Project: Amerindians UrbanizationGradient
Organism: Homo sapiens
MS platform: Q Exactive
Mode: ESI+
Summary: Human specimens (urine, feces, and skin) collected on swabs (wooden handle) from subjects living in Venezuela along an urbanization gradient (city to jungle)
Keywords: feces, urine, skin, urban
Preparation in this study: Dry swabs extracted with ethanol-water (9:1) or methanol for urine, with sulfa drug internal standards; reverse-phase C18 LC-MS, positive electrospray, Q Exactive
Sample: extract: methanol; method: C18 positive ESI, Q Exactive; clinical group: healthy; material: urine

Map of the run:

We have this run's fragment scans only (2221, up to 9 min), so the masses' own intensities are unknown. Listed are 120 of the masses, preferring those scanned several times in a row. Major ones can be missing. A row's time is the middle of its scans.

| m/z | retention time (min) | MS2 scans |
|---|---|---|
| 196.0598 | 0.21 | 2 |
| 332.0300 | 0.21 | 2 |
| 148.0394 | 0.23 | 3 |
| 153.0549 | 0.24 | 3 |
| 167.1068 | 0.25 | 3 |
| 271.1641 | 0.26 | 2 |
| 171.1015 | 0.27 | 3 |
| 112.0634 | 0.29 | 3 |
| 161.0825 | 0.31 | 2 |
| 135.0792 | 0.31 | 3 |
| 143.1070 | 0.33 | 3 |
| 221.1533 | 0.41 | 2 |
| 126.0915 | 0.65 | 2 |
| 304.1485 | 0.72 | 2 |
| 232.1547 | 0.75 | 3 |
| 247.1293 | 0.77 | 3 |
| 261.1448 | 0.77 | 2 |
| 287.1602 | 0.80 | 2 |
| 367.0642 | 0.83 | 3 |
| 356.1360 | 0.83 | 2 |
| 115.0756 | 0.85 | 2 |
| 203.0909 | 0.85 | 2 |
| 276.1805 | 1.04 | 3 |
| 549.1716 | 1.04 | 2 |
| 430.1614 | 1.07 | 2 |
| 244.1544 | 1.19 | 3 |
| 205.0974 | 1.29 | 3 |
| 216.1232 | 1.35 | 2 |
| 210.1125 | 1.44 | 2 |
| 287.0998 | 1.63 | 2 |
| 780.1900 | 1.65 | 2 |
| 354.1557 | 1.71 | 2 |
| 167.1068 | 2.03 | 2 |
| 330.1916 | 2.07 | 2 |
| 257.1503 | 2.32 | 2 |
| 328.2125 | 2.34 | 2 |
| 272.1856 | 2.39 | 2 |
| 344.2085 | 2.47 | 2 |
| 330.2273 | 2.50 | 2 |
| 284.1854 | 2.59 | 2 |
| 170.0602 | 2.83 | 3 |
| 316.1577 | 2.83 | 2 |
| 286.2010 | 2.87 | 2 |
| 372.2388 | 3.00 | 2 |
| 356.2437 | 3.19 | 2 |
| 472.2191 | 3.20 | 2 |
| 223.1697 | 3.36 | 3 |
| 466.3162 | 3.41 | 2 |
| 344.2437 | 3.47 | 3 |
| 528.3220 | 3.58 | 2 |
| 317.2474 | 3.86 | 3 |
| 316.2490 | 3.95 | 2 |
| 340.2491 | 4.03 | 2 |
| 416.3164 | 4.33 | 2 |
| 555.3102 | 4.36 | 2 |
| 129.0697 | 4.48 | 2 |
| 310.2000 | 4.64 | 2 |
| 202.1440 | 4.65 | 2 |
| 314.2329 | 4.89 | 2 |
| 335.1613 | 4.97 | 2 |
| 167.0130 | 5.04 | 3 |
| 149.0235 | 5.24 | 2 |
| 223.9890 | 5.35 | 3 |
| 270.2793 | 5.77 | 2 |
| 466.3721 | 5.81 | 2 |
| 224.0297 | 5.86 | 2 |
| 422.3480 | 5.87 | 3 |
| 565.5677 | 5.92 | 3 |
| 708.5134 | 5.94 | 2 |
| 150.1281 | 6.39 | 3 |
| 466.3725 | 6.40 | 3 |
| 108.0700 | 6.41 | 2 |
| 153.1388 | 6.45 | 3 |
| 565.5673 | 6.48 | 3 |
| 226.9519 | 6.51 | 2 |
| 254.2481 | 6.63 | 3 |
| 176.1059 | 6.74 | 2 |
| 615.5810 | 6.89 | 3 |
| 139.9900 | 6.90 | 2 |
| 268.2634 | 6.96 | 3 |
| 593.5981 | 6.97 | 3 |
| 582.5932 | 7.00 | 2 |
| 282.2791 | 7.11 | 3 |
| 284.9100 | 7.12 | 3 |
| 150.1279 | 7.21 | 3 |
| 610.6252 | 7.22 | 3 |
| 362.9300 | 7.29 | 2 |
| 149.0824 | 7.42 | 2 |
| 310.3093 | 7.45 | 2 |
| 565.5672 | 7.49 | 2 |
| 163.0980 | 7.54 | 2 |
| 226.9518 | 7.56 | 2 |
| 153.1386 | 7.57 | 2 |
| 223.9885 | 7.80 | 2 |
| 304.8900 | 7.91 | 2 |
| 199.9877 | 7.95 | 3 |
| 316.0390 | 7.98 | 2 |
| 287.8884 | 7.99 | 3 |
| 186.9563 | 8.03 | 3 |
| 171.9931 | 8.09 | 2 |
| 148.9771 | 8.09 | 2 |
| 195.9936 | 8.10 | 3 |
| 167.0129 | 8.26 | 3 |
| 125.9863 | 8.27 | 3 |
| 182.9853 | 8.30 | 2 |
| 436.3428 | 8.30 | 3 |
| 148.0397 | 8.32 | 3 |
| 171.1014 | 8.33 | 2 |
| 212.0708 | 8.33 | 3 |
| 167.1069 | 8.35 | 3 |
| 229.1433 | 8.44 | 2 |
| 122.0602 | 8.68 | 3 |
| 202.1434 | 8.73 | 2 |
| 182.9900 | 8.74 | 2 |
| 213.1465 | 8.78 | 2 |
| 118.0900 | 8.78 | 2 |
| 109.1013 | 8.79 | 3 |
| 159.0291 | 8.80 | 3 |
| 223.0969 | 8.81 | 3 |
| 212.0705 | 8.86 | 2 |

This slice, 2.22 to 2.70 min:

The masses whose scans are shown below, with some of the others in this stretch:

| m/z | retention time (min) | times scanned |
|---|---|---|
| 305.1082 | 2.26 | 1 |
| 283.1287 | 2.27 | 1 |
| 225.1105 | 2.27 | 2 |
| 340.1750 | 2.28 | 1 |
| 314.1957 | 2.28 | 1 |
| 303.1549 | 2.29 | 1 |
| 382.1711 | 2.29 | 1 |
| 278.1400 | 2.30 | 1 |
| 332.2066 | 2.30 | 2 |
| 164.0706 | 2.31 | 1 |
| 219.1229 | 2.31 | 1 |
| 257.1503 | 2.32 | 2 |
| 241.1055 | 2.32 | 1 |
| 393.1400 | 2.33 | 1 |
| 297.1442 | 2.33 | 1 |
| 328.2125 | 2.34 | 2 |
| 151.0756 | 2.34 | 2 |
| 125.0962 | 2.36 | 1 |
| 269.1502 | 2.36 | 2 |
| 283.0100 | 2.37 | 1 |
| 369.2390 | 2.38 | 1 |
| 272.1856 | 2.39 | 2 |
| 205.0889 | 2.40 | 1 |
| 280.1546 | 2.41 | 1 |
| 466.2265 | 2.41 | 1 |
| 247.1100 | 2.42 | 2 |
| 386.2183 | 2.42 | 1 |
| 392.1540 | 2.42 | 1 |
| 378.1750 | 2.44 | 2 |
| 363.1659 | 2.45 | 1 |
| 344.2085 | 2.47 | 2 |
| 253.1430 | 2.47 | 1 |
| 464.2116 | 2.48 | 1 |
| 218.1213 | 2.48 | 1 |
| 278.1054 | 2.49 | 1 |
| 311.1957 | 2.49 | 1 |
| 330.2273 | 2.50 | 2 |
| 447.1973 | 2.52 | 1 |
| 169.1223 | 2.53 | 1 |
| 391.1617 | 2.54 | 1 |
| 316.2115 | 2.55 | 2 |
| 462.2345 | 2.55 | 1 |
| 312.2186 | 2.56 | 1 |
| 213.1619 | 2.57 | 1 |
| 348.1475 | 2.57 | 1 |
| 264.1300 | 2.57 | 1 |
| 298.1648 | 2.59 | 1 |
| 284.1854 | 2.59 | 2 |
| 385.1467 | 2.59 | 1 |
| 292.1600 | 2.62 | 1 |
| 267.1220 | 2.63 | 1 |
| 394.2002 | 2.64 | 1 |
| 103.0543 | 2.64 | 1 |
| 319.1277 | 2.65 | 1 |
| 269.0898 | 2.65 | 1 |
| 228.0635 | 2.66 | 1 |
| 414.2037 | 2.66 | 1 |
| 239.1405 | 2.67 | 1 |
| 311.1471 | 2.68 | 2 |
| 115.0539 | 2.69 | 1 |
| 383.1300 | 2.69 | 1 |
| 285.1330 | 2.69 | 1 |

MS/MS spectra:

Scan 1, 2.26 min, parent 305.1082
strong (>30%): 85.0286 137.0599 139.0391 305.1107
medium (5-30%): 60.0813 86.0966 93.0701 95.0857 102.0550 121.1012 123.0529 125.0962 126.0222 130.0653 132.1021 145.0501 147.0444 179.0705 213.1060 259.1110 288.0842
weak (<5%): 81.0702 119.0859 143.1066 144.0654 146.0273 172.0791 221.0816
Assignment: Fragments with one fitting formula: 130.0653 C9H8N+, 102.0550 C4H8NO2+, 95.0857 C7H11+, 93.0701 C7H9+, 86.0966 C5H12N+, 85.0286 C4H5O2+, 60.0813 C3H10N+. Tentative formulas, best first: C12H22N2O3PS+ 0.11. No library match.

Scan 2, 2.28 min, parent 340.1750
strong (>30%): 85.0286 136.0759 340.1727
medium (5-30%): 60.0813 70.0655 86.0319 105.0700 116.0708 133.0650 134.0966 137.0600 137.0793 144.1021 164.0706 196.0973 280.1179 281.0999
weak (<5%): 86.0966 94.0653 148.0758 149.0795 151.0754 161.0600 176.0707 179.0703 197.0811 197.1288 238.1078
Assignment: Ion C17H26NO6+, likely [M+H]+ of C17H25NO6; structure open.
Annotated peaks:
  60.0813 C3H10N+
  70.0655 C4H8N+
  85.0286 C4H5O2+
  94.0653 C6H8N+
  105.0700 C8H9+
  116.0708 C5H10NO2+
  133.0650 C9H9O+
  134.0966 C9H12N+
  136.0759 C8H10NO+
  137.0600 C8H9O2+
  144.1021 C7H14NO2+
  148.0758 C9H10NO+
  151.0754 C9H11O2+
  161.0600 C10H9O2+
  164.0706 C9H10NO2+
  179.0703 C10H11O3+
  196.0973 C10H14NO3+
  238.1078 C12H16NO4+
  280.1179 C14H18NO5+ (loss of C3H8O)
  340.1727 precursor

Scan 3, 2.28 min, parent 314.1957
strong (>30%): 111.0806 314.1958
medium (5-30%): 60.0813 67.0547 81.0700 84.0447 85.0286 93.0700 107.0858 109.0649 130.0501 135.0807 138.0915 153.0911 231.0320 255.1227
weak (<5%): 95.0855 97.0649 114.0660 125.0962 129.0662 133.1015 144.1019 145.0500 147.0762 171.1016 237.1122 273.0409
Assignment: Tentative composition C16H28NO5+. A better scan would help confirm this.
Annotated peaks:
  60.0813 C3H10N+
  67.0547 C5H7+
  81.0700 C6H9+
  84.0447 C4H6NO+
  85.0286 C4H5O2+
  93.0700 C7H9+
  95.0855 C7H11+
  97.0649 C6H9O+
  107.0858 C8H11+
  109.0649 C7H9O+
  111.0806 C7H11O+
  125.0962 C8H13O+
  130.0501 C5H8NO3+
  133.1015 C10H13+
  135.0807 C9H11O+
  138.0915 C8H12NO+
  144.1019 C7H14NO2+
  145.0500 C6H9O4+
  153.0911 C9H13O2+
  171.1016 C9H15O3+
  237.1122 C13H17O4+
  255.1227 C13H19O5+ (loss of C3H9N)
  314.1958 precursor

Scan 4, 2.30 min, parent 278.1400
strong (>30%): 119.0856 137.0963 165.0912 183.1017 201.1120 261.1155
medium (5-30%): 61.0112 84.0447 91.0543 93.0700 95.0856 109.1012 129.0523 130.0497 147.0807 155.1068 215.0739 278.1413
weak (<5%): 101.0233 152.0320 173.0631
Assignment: Ion C15H20NO4+, likely [M+H]+ of C15H19NO4; structure open. A better scan would help confirm this.
Annotated peaks:
  84.0447 C4H6NO+
  91.0543 C7H7+
  93.0700 C7H9+
  95.0856 C7H11+
  101.0233 C4H5O3+
  109.1012 C8H13+
  119.0856 C9H11+
  130.0497 C5H8NO3+
  137.0963 C9H13O+
  147.0807 C10H11O+
  155.1068 C9H15O2+
  165.0912 C10H13O2+
  183.1017 C10H15O3+ (loss of C5H5NO)
  201.1120 C10H17O4+ (loss of C5H3N)
  278.1413 precursor

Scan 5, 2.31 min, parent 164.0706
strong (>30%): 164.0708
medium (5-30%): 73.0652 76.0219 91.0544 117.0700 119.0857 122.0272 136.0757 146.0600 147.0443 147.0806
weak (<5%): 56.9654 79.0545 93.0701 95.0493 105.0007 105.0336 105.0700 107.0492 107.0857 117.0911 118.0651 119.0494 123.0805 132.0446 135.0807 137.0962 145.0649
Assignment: Tentative composition C9H10NO2+.

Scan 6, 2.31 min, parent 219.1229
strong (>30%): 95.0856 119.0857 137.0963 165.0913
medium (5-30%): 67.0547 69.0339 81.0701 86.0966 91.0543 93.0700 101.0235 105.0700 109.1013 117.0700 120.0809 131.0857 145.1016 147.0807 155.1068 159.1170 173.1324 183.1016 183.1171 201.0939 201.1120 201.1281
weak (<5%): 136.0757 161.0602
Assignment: [M+H]+ of C10H18O5; a weak lead is 4-hydroxydecanedioic acid, O=C(O)CCCCCC(O)CCC(=O)O or something close to it.
Annotated peaks:
  67.0547 C5H7+
  69.0339 C4H5O+
  81.0701 C6H9+
  91.0543 C7H7+
  93.0700 C7H9+
  95.0856 C7H11+
  101.0235 C4H5O3+
  105.0700 C8H9+
  109.1013 C8H13+
  117.0700 C9H9+
  119.0857 C9H11+
  137.0963 C9H13O+
  147.0807 C10H11O+
  155.1068 C9H15O2+ (loss of CH2O2 + H2O)
  165.0913 C10H13O2+ (loss of 3 H2O)
  183.1016 C10H15O3+ (loss of 2 H2O)
  201.1120 C10H17O4+ (loss of H2O)

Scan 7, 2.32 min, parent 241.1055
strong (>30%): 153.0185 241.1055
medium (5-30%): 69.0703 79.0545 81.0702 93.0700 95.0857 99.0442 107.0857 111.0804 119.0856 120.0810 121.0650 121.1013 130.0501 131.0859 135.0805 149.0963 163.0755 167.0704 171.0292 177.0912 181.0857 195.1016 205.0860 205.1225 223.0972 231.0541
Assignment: Elutes with scan 6, and the two masses fit one molecule, C10H18O5, as [M+H]+ there and [M+Na]+ here. From this scan alone: Fragments with one fitting formula: 149.0963 C10H13O+, 135.0805 C9H11O+, 131.0859 C10H11+, 121.1013 C9H13+, 121.0650 C8H9O+, 120.0810 C8H10N+, 119.0856 C9H11+, 111.0804 C7H11O+, 107.0857 C8H11+, 99.0442 C5H7O2+, 95.0857 C7H11+, 93.0700 C7H9+, 81.0702 C6H9+, 79.0545 C6H7+, 69.0703 C5H9+. No confident formula. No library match.

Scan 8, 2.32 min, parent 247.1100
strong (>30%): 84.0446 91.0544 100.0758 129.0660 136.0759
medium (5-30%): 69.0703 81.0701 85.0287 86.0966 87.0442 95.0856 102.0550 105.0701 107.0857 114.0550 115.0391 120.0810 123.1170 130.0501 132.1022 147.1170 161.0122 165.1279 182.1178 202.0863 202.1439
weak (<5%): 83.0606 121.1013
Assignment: Ion C13H15N2O3+, likely [M+H]+ of C13H14N2O3; structure open.
Annotated peaks:
  69.0703 C5H9+
  81.0701 C6H9+
  83.0606 C4H7N2+
  84.0446 C4H6NO+
  85.0287 C4H5O2+
  87.0442 C4H7O2+
  91.0544 C7H7+
  95.0856 C7H11+
  100.0758 C5H10NO+
  102.0550 C4H8NO2+
  105.0701 C8H9+
  107.0857 C8H11+
  114.0550 C5H8NO2+
  115.0391 C5H7O3+
  120.0810 C8H10N+
  121.1013 C9H13+
  129.0660 C5H9N2O2+
  130.0501 C5H8NO3+
  136.0759 C8H10NO+
  147.1170 C11H15+ (loss of C2N2O3)
  202.0863 C12H12NO2+ (loss of CH3NO)

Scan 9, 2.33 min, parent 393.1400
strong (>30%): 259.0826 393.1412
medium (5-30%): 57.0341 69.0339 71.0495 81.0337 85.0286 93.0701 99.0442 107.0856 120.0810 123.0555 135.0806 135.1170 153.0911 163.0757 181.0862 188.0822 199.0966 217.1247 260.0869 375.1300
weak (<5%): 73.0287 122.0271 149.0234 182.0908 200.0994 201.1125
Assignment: Ion C17H21N4O7+, likely [M+H]+ of C17H20N4O7; structure open. Class: Pteridines and derivatives.
Ranked candidates for C17H20N4O7 [M+H]+:
  Cc1cc2nc3c(=O)[nH]c(=O)nc-3n(CC(O)C(O)C(O)CO)c2cc1CO: 0.06
  Riboflavol, Cc1cc2nc3c(=O)n(O)c(=O)nc-3n(CC(O)C(O)C(O)CO)c2cc1C: 0.05
  Cc1cc2c(nc3c(=O)[nH]c(=O)nc-3n2CC(O)C(O)C(O)CO)c(O)c1C (in silico): 0.03
  other: 0.86
Annotated peaks:
  57.0341 C3H5O+
  69.0339 C4H5O+
  71.0495 C4H7O+
  73.0287 C3H5O2+
  81.0337 C5H5O+
  85.0286 C4H5O2+
  93.0701 C7H9+
  99.0442 C5H7O2+
  107.0856 C8H11+
  120.0810 C8H10N+
  123.0555 C6H7N2O+
  135.0806 C9H11O+
  135.1170 C10H15+
  149.0234 C8H5O3+
  153.0911 C9H13O2+
  163.0757 C10H11O2+
  181.0862 C10H13O3+
  188.0822 C10H10N3O+
  199.0966 C10H15O4+
  201.1125 C10H17O4+
  375.1300 C17H19N4O6+ (loss of H2O)
  393.1412 precursor

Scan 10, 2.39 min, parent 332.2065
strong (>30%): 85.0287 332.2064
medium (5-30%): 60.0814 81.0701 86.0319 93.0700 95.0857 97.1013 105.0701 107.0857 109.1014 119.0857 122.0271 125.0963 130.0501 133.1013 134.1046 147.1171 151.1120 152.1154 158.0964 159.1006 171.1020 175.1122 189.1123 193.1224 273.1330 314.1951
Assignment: Level 3: CAR 9:1;O2 | C16H29NO6 | [M+H]+.
Annotated peaks:
  60.0814 C3H10N+
  81.0701 C6H9+
  85.0287 C4H5O2+
  93.0700 C7H9+
  95.0857 C7H11+
  97.1013 C7H13+
  105.0701 C8H9+
  107.0857 C8H11+
  109.1014 C8H13+
  119.0857 C9H11+
  125.0963 C8H13O+
  130.0501 C5H8NO3+
  133.1013 C10H13+
  147.1171 C11H15+
  151.1120 C10H15O+
  158.0964 C11H12N+
  171.1020 C9H15O3+
  175.1122 C12H15O+
  189.1123 C9H17O4+
  273.1330 C13H21O6+ (loss of C3H9N)
  314.1951 C16H28NO5+ (loss of H2O)
  332.2064 precursor

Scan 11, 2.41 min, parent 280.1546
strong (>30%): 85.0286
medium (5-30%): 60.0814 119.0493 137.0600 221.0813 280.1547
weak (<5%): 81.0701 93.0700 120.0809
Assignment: Ion C15H22NO4+, likely [M]+ of C15H22NO4; structure open.
Annotated peaks:
  60.0814 C3H10N+
  85.0286 C4H5O2+
  119.0493 C8H7O+
  137.0600 C8H9O2+
  221.0813 C12H13O4+ (loss of C3H9N)
  280.1547 precursor

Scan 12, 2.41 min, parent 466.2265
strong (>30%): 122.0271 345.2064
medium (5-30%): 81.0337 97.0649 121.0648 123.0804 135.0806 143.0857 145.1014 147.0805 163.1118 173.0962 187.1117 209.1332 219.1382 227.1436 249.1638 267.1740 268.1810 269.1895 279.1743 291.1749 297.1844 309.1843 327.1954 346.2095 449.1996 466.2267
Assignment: Ion C24H36NO6S+, likely [M+H]+ of C24H35NO6S; structure open.
Annotated peaks:
  81.0337 C5H5O+
  97.0649 C6H9O+
  121.0648 C8H9O+
  122.0271 C3H8NO2S+
  123.0804 C8H11O+
  135.0806 C9H11O+
  143.0857 C11H11+
  145.1014 C11H13+
  147.0805 C10H11O+
  163.1118 C11H15O+
  173.0962 C12H13O+
  187.1117 C13H15O+
  209.1332 C16H17+
  219.1382 C14H19O2+
  227.1436 C16H19O+
  249.1638 C19H21+
  267.1740 C19H23O+
  269.1895 C19H25O+
  279.1743 C20H23O+
  291.1749 C21H23O+
  297.1844 C20H25O2+
  309.1843 C21H25O2+
  327.1954 C21H27O3+
  345.2064 C21H29O4+
  449.1996 C24H33O6S+ (loss of NH3)
  466.2267 precursor

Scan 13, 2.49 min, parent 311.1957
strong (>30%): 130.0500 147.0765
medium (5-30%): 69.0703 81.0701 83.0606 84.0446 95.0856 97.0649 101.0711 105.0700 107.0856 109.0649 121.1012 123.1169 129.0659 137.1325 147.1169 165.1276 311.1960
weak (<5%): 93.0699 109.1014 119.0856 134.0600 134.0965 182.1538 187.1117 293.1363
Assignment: Composition C16H27N2O4+; not identified further. Class: Carboxylic acids and derivatives.
Annotated peaks:
  69.0703 C5H9+
  81.0701 C6H9+
  83.0606 C4H7N2+
  84.0446 C4H6NO+
  95.0856 C7H11+
  97.0649 C6H9O+
  101.0711 C4H9N2O+
  105.0700 C8H9+
  107.0856 C8H11+
  109.0649 C7H9O+
  119.0856 C9H11+
  121.1012 C9H13+
  123.1169 C9H15+
  129.0659 C5H9N2O2+
  130.0500 C5H8NO3+
  134.0600 C8H8NO+
  134.0965 C9H12N+
  137.1325 C10H17+
  147.0765 C5H11N2O3+
  147.1169 C11H15+
  165.1276 C11H17O+
  182.1538 C11H20NO+
  187.1117 C13H15O+
  311.1960 precursor

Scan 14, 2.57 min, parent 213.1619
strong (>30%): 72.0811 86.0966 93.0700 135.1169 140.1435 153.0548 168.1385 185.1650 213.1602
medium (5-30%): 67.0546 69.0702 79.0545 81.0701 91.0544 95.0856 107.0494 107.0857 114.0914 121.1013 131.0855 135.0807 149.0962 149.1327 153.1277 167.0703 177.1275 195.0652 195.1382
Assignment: Fragments with one fitting formula: 168.1385 C10H18NO+, 153.1277 C10H17O+, 149.1327 C11H17+, 135.1169 C10H15+, 131.0855 C10H11+, 121.1013 C9H13+, 107.0857 C8H11+, 95.0856 C7H11+, 93.0700 C7H9+, 91.0544 C7H7+, 86.0966 C5H12N+, 81.0701 C6H9+, 79.0545 C6H7+, 72.0811 C4H10N+, 69.0702 C5H9+, 67.0546 C5H7+. No confident formula. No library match.

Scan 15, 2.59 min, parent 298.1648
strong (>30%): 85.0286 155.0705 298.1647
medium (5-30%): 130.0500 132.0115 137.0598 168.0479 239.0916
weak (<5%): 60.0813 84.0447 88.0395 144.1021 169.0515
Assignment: Tentative composition C15H24NO5+. A better scan would help confirm this.
Annotated peaks:
  60.0813 C3H10N+
  85.0286 C4H5O2+
  130.0500 C5H8NO3+
  137.0598 C8H9O2+
  155.0705 C8H11O3+
  239.0916 C12H15O5+ (loss of C3H9N)
  298.1647 precursor

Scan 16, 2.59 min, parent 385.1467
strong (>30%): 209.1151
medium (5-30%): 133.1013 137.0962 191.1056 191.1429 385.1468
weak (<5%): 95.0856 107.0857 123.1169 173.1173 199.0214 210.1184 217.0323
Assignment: Ion C16H26NaO9+, likely [M+Na]+ of C16H26O9; structure open.
Annotated peaks:
  123.1169 C9H15+
  133.1013 C10H13+
  137.0962 C9H13O+
  191.1429 C13H19O+
  209.1151 C10H18NaO3+
  217.0323 C6H10NaO7+
  385.1468 precursor

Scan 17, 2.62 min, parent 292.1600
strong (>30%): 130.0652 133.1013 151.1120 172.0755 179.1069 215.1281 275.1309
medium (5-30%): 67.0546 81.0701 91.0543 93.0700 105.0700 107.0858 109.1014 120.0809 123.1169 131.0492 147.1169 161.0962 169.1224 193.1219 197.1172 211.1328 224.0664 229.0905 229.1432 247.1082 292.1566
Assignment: Fragments with one fitting formula: 91.0543 C7H7+, 81.0701 C6H9+, 67.0546 C5H7+. No confident formula. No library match.

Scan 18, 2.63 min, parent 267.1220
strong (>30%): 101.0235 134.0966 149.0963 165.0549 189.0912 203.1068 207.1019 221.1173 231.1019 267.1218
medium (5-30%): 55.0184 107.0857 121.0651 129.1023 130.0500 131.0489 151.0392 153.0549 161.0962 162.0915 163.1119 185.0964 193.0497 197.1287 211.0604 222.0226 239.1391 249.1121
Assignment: Precursor loses 2 H2O to 231.1019, CH2O2 to 221.1173, C2H4O2 to 207.1019, CH2O2 + H2O to 203.1068. Tentative formulas, best first: C14H19O5+ 0.75. Assuming C14H19O5+: assigned ions: 249.1121 C14H17O4+, 231.1019 C14H15O3+, 221.1173 C13H17O3+, 211.0604 C10H11O5+, 207.1019 C12H15O3+, 203.1068 C13H15O2+, 193.0497 C10H9O4+, 189.0912 C12H13O2+, 185.0964 C13H13O+, 165.0549 C9H9O3+, 163.1119 C11H15O+, 161.0962 C11H13O+, 153.0549 C8H9O3+, 151.0392 C8H7O3+, 149.0963 C10H13O+, 131.0489 C9H7O+, 121.0651 C8H9O+, 107.0857 C8H11+, 101.0235 C4H5O3+, 55.0184 C3H3O+. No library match.

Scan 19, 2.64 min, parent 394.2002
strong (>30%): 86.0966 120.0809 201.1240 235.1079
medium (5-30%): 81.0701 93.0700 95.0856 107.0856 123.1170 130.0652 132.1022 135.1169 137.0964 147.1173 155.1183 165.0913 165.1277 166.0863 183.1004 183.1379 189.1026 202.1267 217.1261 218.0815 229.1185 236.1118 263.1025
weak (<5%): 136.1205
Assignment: [M+H]+ of C19H27N3O6; a weak lead is Leu-Phe-Asp, CC(C)CC(N)C(=O)NC(Cc1ccccc1)C(=O)NC(CC(=O)O)C(=O)O or something close to it.
Annotated peaks:
  81.0701 C6H9+
  86.0966 C5H12N+
  93.0700 C7H9+
  95.0856 C7H11+
  107.0856 C8H11+
  120.0809 C8H10N+
  123.1170 C9H15+
  130.0652 C9H8N+
  132.1022 C6H14NO2+
  135.1169 C10H15+
  137.0964 C9H13O+
  147.1173 C11H15+
  155.1183 C8H15N2O+
  165.0913 C10H13O2+
  165.1277 C11H17O+
  166.0863 C9H12NO2+
  183.1379 C11H19O2+
  189.1026 C11H13N2O+
  201.1240 C9H17N2O3+
  218.0815 C12H12NO3+
  229.1185 C10H17N2O4+
  235.1079 C12H15N2O3+
  263.1025 C13H15N2O4+

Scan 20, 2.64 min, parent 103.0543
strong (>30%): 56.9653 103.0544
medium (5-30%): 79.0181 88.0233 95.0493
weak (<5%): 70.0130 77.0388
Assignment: Tentative composition C8H7+. May be an in-source fragment. Some main peaks are unassigned, so the spectrum may be mixed.

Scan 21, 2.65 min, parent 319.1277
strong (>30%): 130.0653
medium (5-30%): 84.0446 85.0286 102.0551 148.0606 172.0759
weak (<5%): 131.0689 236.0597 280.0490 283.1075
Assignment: [M+H]+ of C16H18N2O5, probably 2-[3-(1H-indol-3-yl)propanoylamino]pentanedioic acid, O=C(O)CCC(NC(=O)CCc1c[nH]c2ccccc12)C(=O)O. Class: Carboxylic acids and derivatives.
Ranked candidates for C16H18N2O5 [M+H]+:
  2-[3-(1H-indol-3-yl)propanoylamino]pentanedioic acid, O=C(O)CCC(NC(=O)CCc1c[nH]c2ccccc12)C(=O)O: 0.74
  2-(3-indol-1-ylpropanoylamino)pentanedioic acid, O=C(O)CCC(NC(=O)CCn1ccc2ccccc21)C(=O)O: 0.04
  other: 0.22
Annotated peaks:
  84.0446 C4H6NO+
  85.0286 C4H5O2+
  102.0551 C4H8NO2+
  130.0653 C9H8N+ indolylmethyl (quinolinium)
  148.0606 C5H10NO4+ (piece *NC(CCC(=O)O)C(=O)O)
  172.0759 C11H10NO+ (piece *C(=O)CCc1c[nH]c2ccccc12)

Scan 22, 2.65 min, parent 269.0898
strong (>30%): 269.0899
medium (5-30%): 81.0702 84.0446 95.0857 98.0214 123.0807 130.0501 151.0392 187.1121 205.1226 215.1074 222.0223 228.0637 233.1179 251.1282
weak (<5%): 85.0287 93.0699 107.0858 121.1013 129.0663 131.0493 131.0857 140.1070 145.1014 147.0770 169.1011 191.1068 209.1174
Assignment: Ion C13H14N2NaO3+, likely [M+Na]+ of C13H14N2O3; structure open. A better scan would help confirm this.
Ranked candidates for C13H14N2O3 [M+Na]+:
  Antineoplaston A10, O=C1CCC(NC(=O)Cc2ccccc2)C(=O)N1: 0.19
  other: 0.81
Annotated peaks:
  81.0702 C6H9+
  84.0446 C4H6NO+
  85.0287 C4H5O2+
  93.0699 C7H9+
  95.0857 C7H11+
  98.0214 C2H5NNaO2+
  107.0858 C8H11+
  121.1013 C9H13+
  123.0807 C8H11O+
  129.0663 C5H9N2O2+
  130.0501 C5H8NO3+
  131.0493 C9H7O+
  131.0857 C10H11+
  145.1014 C11H13+
  147.0770 C5H11N2O3+
  151.0392 C8H7O3+
  228.0637 C11H11NNaO3+ (loss of C2H3N)
  269.0899 precursor

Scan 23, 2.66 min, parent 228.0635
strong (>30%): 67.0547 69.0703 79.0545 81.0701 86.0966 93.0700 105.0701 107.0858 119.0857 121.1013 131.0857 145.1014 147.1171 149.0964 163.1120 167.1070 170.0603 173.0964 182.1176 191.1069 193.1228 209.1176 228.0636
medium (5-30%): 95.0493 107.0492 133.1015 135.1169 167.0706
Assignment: Composition C11H11NNaO3+; not identified further. This ion alone may not settle the call. Some main peaks are unassigned, so the spectrum may be mixed.

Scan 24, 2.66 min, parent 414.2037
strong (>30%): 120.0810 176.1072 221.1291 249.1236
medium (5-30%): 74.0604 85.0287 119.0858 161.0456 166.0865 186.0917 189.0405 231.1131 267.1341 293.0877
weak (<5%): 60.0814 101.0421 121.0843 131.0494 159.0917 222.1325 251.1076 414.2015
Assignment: Likely Phe-Thr-Phe, CC(O)C(NC(=O)C(N)Cc1ccccc1)C(=O)NC(Cc1ccccc1)C(=O)O or a close isomer (C22H27N3O5, [M+H]+). Class: Polypeptides.
Annotated peaks:
  74.0604 C3H8NO+
  85.0287 C4H5O2+
  119.0858 C9H11+
  120.0810 C8H10N+
  131.0494 C9H7O+
  161.0456 C6H9O5+
  166.0865 C9H12NO2+
  176.1072 C11H14NO+
  186.0917 C12H12NO+
  221.1291 C12H17N2O2+
  231.1131 C13H15N2O2+
  249.1236 C13H17N2O3+
  251.1076 C17H15O2+
  267.1341 C13H19N2O4+
  414.2015 precursor

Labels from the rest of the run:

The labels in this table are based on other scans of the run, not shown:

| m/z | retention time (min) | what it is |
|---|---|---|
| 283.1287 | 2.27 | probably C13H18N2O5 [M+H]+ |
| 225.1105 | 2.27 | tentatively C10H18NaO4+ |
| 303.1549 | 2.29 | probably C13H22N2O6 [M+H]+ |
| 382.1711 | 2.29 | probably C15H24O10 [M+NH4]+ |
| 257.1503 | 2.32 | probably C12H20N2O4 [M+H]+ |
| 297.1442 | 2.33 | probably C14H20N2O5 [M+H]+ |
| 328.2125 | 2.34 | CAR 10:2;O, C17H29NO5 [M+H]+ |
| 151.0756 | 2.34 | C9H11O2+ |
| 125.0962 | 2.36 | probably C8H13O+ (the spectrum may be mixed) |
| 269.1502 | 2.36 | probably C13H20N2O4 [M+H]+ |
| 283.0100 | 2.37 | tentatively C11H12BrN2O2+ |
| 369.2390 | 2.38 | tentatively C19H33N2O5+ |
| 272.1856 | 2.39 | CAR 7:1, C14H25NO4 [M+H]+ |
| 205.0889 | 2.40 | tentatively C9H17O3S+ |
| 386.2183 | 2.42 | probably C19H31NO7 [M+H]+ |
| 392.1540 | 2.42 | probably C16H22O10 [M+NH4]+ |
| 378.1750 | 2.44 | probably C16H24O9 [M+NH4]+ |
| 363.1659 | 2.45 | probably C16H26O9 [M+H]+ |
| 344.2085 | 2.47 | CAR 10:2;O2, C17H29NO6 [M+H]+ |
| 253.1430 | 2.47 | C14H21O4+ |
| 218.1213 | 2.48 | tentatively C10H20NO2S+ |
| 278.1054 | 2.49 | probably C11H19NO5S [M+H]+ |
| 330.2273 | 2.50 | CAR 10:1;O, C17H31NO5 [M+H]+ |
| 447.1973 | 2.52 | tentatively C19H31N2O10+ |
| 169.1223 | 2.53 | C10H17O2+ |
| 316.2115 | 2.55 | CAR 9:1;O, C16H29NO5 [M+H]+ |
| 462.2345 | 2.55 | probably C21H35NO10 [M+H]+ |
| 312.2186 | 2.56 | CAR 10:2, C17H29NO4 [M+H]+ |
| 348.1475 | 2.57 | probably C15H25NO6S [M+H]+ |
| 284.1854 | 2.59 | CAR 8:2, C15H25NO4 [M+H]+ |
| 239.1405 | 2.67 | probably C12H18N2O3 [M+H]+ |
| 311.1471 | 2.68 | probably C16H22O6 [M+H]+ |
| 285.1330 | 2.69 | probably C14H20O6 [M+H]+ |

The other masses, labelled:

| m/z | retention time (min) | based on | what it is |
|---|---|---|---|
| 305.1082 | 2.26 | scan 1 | unknown |
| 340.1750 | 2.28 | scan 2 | probably C17H25NO6 [M+H]+ |
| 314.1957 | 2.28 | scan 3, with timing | probably [M+H-H2O]+ of the molecule that gives 332.2066 (CAR 9:1;O2) |
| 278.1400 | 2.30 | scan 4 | probably C15H19NO4 [M+H]+ |
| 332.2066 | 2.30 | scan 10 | CAR 9:1;O2, C16H29NO6 [M+H]+ |
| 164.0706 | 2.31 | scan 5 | tentatively C9H10NO2+ |
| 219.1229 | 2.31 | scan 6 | tentatively 4-hydroxydecanedioic acid or an isomer, C10H18O5 [M+H]+ |
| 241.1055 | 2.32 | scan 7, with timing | probably [M+Na]+ of the molecule that gives 219.1229 (tentatively 4-hydroxydecanedioic acid or an isomer) |
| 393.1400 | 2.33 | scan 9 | probably C17H20N4O7 [M+H]+ |
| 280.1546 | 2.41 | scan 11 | probably C15H22NO4 [M]+ |
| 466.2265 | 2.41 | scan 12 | probably C24H35NO6S [M+H]+ |
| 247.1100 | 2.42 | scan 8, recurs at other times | probably C13H14N2O3 [M+H]+ (perhaps background, or a peak's tail) |
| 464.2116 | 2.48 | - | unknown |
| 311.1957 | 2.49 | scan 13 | C16H27N2O4+ |
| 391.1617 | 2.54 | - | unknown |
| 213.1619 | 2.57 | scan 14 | unknown |
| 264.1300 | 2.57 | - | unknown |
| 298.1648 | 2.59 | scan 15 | tentatively C15H24NO5+ |
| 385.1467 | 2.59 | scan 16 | probably C16H26O9 [M+Na]+ |
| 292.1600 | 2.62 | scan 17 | unknown |
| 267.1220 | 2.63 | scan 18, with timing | probably [M+H-H2O]+ of the molecule that gives 285.1330 (C14H20O6) |
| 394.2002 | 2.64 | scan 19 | tentatively Leu-Phe-Asp or an isomer, C19H27N3O6 [M+H]+ |
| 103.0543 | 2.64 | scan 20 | tentatively C8H7+ (the spectrum may be mixed) |
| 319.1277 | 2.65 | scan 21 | likely 2-[3-(1H-indol-3-yl)propanoylamino]pentanedioic acid, C16H18N2O5 [M+H]+ |
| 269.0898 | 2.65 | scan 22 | probably C13H14N2O3 [M+Na]+ |
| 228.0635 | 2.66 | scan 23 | probably C11H11NNaO3+ (the spectrum may be mixed) |
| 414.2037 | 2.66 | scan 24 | likely Phe-Thr-Phe or an isomer, C22H27N3O5 [M+H]+ |
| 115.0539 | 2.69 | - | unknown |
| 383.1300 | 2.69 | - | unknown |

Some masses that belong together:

- At 2.30 min, 2 masses probably come from one molecule, CAR 9:1;O2 (C16H29NO6): 332.2066 [M+H]+ and 314.1957 [M+H-H2O]+.
- At 2.31 min, 2 masses probably come from one molecule, tentatively 4-hydroxydecanedioic acid or an isomer (C10H18O5): 219.1229 [M+H]+ and 241.1055 [M+Na]+.
- At 2.69 min, 2 masses probably come from one molecule, C14H20O6: 285.1330 [M+H]+ and 267.1220 [M+H-H2O]+.